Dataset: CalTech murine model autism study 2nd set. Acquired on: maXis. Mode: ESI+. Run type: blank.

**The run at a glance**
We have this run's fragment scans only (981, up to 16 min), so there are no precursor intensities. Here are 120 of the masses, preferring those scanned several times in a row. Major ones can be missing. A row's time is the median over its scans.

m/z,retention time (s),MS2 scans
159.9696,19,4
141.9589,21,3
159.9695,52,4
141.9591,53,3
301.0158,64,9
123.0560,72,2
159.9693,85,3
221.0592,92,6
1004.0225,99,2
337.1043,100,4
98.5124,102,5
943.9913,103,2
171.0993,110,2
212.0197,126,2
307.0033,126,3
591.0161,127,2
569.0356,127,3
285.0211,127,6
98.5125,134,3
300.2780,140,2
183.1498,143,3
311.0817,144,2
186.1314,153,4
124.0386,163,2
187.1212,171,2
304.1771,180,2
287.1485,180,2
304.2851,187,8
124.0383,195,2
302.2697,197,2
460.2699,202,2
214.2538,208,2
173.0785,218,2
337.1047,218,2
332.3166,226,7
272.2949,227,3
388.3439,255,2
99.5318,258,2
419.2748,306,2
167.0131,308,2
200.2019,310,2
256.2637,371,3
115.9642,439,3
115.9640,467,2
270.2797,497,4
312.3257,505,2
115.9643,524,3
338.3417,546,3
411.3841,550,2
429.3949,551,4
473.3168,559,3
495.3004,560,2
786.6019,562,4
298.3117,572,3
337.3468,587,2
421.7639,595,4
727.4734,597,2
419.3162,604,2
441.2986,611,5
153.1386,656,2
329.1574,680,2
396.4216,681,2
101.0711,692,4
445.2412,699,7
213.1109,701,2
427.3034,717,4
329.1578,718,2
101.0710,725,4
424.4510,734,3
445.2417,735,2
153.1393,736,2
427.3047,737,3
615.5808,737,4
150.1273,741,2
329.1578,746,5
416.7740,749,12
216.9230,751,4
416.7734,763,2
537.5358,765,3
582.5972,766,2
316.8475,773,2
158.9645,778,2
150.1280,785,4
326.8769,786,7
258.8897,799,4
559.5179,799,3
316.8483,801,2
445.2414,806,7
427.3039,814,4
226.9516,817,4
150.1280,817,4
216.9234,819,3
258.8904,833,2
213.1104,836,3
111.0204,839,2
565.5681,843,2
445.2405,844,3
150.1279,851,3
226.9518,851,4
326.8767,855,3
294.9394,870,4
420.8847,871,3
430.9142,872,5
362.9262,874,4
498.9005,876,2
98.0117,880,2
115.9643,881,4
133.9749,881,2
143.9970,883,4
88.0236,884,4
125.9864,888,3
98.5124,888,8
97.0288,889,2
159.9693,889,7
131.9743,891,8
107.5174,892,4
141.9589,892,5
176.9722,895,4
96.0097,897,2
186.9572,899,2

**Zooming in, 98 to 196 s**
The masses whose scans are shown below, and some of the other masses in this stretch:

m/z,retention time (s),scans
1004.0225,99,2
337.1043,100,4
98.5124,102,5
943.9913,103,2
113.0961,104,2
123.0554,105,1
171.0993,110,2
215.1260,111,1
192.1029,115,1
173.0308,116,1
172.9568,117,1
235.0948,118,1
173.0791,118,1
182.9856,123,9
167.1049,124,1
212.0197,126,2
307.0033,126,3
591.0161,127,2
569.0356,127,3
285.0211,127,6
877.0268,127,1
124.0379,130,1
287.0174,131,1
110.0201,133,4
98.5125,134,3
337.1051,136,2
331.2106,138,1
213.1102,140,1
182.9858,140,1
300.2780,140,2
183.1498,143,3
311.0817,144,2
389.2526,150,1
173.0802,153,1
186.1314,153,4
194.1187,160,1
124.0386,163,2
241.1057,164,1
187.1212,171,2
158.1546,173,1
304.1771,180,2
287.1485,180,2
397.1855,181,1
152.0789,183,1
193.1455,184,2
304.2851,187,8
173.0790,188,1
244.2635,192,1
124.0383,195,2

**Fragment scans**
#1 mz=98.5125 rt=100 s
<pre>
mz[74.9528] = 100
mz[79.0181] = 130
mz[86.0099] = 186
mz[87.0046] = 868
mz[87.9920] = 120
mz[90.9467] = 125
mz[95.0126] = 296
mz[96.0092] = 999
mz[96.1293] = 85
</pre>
Not annotated.

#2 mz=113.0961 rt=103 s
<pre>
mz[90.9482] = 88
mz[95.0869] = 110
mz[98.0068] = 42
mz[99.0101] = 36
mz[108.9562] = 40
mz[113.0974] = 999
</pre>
C7H13O+; most likely C7H12O as [M+H]+. No structure assigned.

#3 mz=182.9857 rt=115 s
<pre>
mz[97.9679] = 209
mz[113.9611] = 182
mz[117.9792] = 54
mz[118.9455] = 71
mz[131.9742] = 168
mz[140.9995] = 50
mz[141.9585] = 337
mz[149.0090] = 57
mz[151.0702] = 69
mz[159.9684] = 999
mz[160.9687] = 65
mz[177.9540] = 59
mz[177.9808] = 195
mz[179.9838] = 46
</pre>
Reads as inorganic or metal-containing ion.

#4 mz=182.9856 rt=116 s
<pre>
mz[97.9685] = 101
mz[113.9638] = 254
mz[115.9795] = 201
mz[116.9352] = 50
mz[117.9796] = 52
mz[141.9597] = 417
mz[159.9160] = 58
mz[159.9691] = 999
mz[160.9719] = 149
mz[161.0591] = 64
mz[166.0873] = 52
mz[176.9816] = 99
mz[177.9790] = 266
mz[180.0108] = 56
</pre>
Reads as inorganic or metal-containing ion.

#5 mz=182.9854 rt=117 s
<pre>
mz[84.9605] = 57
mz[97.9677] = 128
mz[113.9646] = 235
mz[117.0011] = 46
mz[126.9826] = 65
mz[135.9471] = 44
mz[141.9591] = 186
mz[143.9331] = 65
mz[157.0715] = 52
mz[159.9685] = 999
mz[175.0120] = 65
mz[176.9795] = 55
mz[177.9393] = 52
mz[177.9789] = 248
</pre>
Reads as inorganic or metal-containing ion.

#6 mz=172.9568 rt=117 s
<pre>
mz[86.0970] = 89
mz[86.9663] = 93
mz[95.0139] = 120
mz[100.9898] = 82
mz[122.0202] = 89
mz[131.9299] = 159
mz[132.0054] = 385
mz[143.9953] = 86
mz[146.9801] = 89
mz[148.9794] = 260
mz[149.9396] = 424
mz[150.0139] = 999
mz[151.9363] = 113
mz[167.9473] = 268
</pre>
Unknown.

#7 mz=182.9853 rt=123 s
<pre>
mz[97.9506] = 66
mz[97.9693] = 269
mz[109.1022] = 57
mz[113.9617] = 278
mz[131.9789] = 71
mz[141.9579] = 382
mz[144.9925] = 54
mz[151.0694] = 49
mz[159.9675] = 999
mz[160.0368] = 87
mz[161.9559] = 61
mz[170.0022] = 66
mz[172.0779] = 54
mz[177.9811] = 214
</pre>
Reads as inorganic or metal-containing ion.

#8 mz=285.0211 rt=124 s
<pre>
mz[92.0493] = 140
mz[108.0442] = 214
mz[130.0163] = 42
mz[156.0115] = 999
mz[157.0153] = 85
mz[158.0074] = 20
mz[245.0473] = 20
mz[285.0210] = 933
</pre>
[M+H]+ of C10H9ClN4O2S; best candidate, uncertain: Sulfachloropyridazine, Nc1ccc(S(=O)(=O)Nc2ccc(Cl)nn2)cc1. Likely class: Benzene and substituted derivatives.
Peak assignments: 92.0493: C6H6N+; 108.0442: C6H6NO+; 130.0163: C4H5ClN3+; 156.0115: C6H6NO2S+; 285.0210: C10H10ClN4O2S+ precursor
Candidates for C10H9ClN4O2S [M+H]+, with the chance of each: 65% Sulfachloropyridazine, Nc1ccc(S(=O)(=O)Nc2ccc(Cl)nn2)cc1; 4% Sulfaclozine, Nc1ccc(S(=O)(=O)Nc2cncc(Cl)n2)cc1; 31% something else

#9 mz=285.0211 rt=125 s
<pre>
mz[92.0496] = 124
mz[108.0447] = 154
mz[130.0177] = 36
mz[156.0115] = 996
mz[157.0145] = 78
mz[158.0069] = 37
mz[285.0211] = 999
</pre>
[M+H]+ of C10H9ClN4O2S; best candidate, uncertain: Sulfachloropyridazine, Nc1ccc(S(=O)(=O)Nc2ccc(Cl)nn2)cc1. Likely class: Benzene and substituted derivatives.
Peak assignments: 92.0496: C6H6N+; 108.0447: C6H6NO+; 156.0115: C6H6NO2S+; 285.0211: C10H10ClN4O2S+ precursor
Candidates for C10H9ClN4O2S [M+H]+, with the chance of each: 65% Sulfachloropyridazine, Nc1ccc(S(=O)(=O)Nc2ccc(Cl)nn2)cc1; 4% Sulfaclozine, Nc1ccc(S(=O)(=O)Nc2cncc(Cl)n2)cc1; 31% something else

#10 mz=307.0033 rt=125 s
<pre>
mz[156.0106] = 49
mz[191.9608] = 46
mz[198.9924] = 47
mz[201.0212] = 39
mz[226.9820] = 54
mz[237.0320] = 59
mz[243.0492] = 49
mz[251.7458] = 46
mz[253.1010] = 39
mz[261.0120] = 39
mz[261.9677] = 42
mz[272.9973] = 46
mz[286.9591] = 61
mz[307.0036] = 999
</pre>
Elutes with scan 8, and the two masses fit one molecule, C10H9ClN4O2S, as [M+H]+ there and [M+Na]+ here. The ion is then C10H9ClN4NaO2S+.

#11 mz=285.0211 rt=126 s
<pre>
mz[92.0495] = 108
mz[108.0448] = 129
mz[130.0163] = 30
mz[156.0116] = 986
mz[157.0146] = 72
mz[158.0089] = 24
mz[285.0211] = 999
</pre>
[M+H]+ of C10H9ClN4O2S; best candidate, uncertain: Sulfachloropyridazine, Nc1ccc(S(=O)(=O)Nc2ccc(Cl)nn2)cc1. Likely class: Benzene and substituted derivatives.
Peak assignments: 92.0495: C6H6N+; 108.0448: C6H6NO+; 156.0116: C6H6NO2S+; 285.0211: C10H10ClN4O2S+ precursor
Candidates for C10H9ClN4O2S [M+H]+, with the chance of each: 65% Sulfachloropyridazine, Nc1ccc(S(=O)(=O)Nc2ccc(Cl)nn2)cc1; 4% Sulfaclozine, Nc1ccc(S(=O)(=O)Nc2cncc(Cl)n2)cc1; 31% something else

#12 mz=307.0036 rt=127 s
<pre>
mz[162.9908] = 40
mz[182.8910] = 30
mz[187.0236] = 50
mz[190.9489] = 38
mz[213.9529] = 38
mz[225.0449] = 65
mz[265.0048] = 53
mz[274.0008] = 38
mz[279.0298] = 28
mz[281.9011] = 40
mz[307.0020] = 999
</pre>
Comes out with scan 8, and together they fit one molecule, C10H9ClN4O2S, as [M+H]+ there and [M+Na]+ here. That would make the ion C10H9ClN4NaO2S+.

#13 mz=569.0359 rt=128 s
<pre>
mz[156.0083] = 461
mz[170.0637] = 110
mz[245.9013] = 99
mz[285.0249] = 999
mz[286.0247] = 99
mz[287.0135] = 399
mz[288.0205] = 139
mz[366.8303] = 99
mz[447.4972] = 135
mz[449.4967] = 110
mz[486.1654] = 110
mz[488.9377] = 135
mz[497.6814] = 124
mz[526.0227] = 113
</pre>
Elutes with scan 8, and together they fit one molecule, C10H9ClN4O2S, as [M+H]+ there and [2M+H]+ here. That would make the ion C20H19Cl2N8O4S2+.
Peak assignments: 170.0637: C8H12NOS+

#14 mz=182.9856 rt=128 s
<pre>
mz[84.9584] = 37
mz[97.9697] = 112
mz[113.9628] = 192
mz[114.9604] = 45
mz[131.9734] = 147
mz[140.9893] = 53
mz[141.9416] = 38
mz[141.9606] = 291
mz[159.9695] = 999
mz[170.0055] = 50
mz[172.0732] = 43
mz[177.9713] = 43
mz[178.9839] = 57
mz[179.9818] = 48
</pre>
Reads as inorganic or metal-containing ion.

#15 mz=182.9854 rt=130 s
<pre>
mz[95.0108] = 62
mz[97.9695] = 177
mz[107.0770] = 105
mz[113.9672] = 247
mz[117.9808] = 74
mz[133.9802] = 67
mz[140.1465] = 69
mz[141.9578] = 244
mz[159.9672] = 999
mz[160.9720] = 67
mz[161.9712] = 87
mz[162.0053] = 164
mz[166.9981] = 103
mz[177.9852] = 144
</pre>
Reads as inorganic or metal-containing ion.

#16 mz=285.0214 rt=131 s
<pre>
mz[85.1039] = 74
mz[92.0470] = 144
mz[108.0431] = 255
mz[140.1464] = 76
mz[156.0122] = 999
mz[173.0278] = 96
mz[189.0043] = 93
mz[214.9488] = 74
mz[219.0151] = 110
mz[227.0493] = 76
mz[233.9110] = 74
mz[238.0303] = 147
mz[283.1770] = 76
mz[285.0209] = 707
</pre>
Likely Sulfaclozine, Nc1ccc(S(=O)(=O)Nc2cncc(Cl)n2)cc1 or a close isomer (C10H9ClN4O2S, [M+H]+).
Peak assignments: 108.0431: C4H4N4+•; 156.0122: C6H6NO2S+; 285.0209: C10H10ClN4O2S+ precursor

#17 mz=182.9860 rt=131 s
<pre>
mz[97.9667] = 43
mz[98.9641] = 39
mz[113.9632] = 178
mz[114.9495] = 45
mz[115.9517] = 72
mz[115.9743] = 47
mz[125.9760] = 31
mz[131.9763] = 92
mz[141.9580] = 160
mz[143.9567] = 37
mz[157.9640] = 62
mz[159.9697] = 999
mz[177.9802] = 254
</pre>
Reads as inorganic or metal-containing ion.

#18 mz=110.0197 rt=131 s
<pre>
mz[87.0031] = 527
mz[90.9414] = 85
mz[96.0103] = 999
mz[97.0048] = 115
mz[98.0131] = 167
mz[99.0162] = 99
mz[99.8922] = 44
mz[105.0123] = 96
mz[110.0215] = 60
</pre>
Reads as inorganic or metal-containing ion. This scan alone may not settle the call.

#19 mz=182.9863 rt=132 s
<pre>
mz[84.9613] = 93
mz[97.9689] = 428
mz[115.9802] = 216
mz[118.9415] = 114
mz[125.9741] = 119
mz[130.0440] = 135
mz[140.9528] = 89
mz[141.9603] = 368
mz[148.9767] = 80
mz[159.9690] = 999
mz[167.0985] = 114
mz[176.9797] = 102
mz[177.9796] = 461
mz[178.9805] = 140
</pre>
Reads as inorganic or metal-containing ion.

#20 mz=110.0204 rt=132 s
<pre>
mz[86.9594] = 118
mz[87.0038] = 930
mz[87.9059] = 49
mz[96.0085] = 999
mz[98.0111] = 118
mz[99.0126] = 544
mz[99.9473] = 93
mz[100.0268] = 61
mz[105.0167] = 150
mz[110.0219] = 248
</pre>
Reads as inorganic or metal-containing ion. This scan alone may not settle the call.

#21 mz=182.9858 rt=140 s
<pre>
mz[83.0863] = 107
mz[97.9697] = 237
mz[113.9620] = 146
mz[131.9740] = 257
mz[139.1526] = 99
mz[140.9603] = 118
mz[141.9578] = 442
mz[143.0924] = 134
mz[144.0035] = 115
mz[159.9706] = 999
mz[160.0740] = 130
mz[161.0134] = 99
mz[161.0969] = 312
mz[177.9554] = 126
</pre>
Reads as inorganic or metal-containing ion. This scan alone may not settle the call.

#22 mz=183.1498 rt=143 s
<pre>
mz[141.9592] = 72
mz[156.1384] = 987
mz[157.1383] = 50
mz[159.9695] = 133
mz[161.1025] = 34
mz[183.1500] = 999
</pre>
C10H19N2O+; most likely C10H18N2O as [M+H]+. No structure assigned. This scan alone may not settle the call.
Peak assignments: 156.1384: C9H18NO+; 183.1500: C10H19N2O+ precursor

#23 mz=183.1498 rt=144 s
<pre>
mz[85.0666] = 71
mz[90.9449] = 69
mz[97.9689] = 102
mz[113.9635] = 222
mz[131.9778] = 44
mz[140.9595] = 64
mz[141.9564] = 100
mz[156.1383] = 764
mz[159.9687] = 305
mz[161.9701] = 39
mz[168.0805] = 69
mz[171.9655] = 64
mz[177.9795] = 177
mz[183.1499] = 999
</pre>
C10H19N2O+; most likely C10H18N2O as [M+H]+. No structure assigned.

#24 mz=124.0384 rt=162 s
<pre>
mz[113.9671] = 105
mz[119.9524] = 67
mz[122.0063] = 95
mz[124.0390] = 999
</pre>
Ion formula probably C6H6NO2+. This scan alone may not settle the call.

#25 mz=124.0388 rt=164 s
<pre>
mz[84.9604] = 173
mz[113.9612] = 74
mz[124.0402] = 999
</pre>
Ion formula probably C6H6NO2+. This scan alone may not settle the call.

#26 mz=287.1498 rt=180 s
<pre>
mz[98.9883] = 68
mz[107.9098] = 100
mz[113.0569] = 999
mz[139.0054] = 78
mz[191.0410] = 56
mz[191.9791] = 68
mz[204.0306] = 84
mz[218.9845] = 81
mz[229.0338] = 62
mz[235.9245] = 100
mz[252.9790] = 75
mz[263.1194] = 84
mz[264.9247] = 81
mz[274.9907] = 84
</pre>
Ion formula probably C14H23O6+. This scan alone may not settle the call. Some main peaks are unassigned, so the spectrum may be mixed.

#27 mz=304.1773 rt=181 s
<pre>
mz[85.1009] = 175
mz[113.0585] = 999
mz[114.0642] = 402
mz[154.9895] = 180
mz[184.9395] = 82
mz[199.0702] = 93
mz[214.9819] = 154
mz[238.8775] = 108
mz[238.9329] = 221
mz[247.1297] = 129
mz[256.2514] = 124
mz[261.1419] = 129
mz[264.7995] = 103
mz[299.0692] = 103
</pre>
Ion formula probably C14H26NO6+. This scan alone may not settle the call.

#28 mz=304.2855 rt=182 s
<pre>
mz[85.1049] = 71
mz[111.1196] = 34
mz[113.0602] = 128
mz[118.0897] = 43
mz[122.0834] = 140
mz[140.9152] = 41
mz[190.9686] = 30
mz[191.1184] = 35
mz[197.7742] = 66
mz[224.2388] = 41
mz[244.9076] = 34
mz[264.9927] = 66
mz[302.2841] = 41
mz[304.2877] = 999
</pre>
Ion formula probably C17H38NO3+. This scan alone may not settle the call.

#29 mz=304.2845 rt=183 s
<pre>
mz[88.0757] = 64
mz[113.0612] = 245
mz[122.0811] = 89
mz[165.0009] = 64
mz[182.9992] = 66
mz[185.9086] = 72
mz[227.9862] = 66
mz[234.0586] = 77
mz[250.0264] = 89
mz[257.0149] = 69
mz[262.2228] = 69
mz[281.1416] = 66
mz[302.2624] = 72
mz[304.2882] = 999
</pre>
Unassigned.

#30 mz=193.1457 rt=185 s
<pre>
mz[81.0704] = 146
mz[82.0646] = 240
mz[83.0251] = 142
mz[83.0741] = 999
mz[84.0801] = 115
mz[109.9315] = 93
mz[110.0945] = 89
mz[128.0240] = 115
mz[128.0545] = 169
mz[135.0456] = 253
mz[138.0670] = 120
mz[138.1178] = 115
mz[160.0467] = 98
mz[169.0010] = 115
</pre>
Unassigned.

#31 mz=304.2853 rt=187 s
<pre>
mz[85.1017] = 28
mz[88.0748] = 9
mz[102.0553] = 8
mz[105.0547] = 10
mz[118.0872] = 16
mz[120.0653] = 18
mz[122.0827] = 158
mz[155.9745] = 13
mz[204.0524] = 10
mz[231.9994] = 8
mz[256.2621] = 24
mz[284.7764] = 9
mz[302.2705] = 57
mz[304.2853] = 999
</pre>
Ion formula probably C17H38NO3+.

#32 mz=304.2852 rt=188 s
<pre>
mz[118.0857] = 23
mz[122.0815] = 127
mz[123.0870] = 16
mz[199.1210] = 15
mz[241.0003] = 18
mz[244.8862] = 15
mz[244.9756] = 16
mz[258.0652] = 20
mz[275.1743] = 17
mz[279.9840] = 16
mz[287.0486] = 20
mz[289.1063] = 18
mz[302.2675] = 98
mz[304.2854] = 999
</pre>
Ion formula probably C17H38NO3+.

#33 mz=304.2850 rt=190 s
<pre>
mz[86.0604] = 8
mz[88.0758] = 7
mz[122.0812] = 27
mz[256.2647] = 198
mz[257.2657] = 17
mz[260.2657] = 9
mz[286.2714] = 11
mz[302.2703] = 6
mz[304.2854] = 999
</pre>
[M+H]+ of C17H37NO3; a weak lead is N,N-bis(2-hydroxyethyl)tridecan-1-amine oxide, CCCCCCCCCCCCC[N+]([O-])(CCO)CCO or something close to it.
Peak assignments: 86.0604: C4H8NO+; 122.0812: C4H12NO3+; 256.2647: C16H34NO+; 304.2854: C17H38NO3+ precursor
Candidates for C17H37NO3 [M+H]+, with the chance of each: 40% N,N-bis(2-hydroxyethyl)tridecan-1-amine oxide, CCCCCCCCCCCCC[N+]([O-])(CCO)CCO; 60% something else

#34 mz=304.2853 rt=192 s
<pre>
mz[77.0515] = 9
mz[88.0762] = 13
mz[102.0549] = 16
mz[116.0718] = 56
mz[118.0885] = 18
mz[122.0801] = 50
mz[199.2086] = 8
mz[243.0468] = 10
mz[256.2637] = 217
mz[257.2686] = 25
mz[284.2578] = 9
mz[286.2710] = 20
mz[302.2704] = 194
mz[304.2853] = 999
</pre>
Ion formula probably C17H38NO3+. This scan alone may not settle the call.
Peak assignments: 88.0762: C4H10NO+; 102.0549: C4H8NO2+; 116.0718: C5H10NO2+; 256.2637: C16H34NO+; 304.2853: C17H38NO3+ precursor

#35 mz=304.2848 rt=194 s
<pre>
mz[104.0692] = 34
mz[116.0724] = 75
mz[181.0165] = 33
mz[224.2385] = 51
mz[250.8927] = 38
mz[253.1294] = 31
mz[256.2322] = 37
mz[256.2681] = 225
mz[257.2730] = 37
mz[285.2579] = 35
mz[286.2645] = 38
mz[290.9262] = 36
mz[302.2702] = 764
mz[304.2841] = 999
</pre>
Ion formula probably C17H38NO3+. This scan alone may not settle the call.

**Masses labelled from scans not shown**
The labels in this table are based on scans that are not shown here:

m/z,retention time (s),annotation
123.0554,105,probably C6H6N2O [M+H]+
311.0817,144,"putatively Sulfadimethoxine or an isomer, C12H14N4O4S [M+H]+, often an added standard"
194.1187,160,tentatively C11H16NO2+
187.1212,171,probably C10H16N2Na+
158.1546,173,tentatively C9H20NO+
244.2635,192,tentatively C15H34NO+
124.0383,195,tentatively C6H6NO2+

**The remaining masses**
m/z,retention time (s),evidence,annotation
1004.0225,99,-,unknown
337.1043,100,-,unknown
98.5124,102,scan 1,unknown
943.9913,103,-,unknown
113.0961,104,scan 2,probably C7H12O [M+H]+
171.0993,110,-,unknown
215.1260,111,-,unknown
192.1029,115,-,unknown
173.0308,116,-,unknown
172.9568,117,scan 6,unknown
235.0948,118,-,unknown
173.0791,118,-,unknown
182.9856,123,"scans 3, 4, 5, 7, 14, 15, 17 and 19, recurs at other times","probably an inorganic or metal-containing ion (perhaps background, or a peak's tail)"
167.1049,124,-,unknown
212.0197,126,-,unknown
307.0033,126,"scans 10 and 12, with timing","probably [M+Na]+ of the molecule that gives 285.0211 (likely Sulfaclozine or an isomer), often an added standard"
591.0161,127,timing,"probably [2M+Na]+ of the molecule that gives 285.0211 (likely Sulfaclozine or an isomer), often an added standard"
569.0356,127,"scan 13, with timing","probably [2M+H]+ of the molecule that gives 285.0211 (likely Sulfaclozine or an isomer), often an added standard"
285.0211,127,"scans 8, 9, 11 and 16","likely Sulfaclozine or an isomer, C10H9ClN4O2S [M+H]+, often an added standard"
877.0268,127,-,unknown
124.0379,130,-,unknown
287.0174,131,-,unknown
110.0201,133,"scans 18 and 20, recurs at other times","probably an inorganic or metal-containing ion (perhaps background, or a peak's tail)"
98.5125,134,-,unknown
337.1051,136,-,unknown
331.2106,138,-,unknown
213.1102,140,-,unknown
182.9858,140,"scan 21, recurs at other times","probably an inorganic or metal-containing ion (perhaps background, or a peak's tail)"
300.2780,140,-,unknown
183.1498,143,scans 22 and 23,probably C10H18N2O [M+H]+
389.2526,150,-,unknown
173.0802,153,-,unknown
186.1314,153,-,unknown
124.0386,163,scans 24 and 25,tentatively C6H6NO2+
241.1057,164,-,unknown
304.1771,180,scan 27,tentatively C14H26NO6+
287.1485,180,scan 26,tentatively C14H23O6+ (the spectrum may be mixed)
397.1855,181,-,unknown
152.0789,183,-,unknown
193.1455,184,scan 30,unknown
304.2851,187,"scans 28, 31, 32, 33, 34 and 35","tentatively N,N-bis(2-hydroxyethyl)tridecan-1-amine oxide or an isomer, C17H37NO3 [M+H]+, usually a lab contaminant"
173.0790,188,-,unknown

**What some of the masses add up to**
- At 127 s, 4 masses probably come from one molecule, likely Sulfaclozine or an isomer (C10H9ClN4O2S), often an added standard: 285.0211 [M+H]+, 307.0033 [M+Na]+, 569.0356 [2M+H]+ and 591.0161 [2M+Na]+.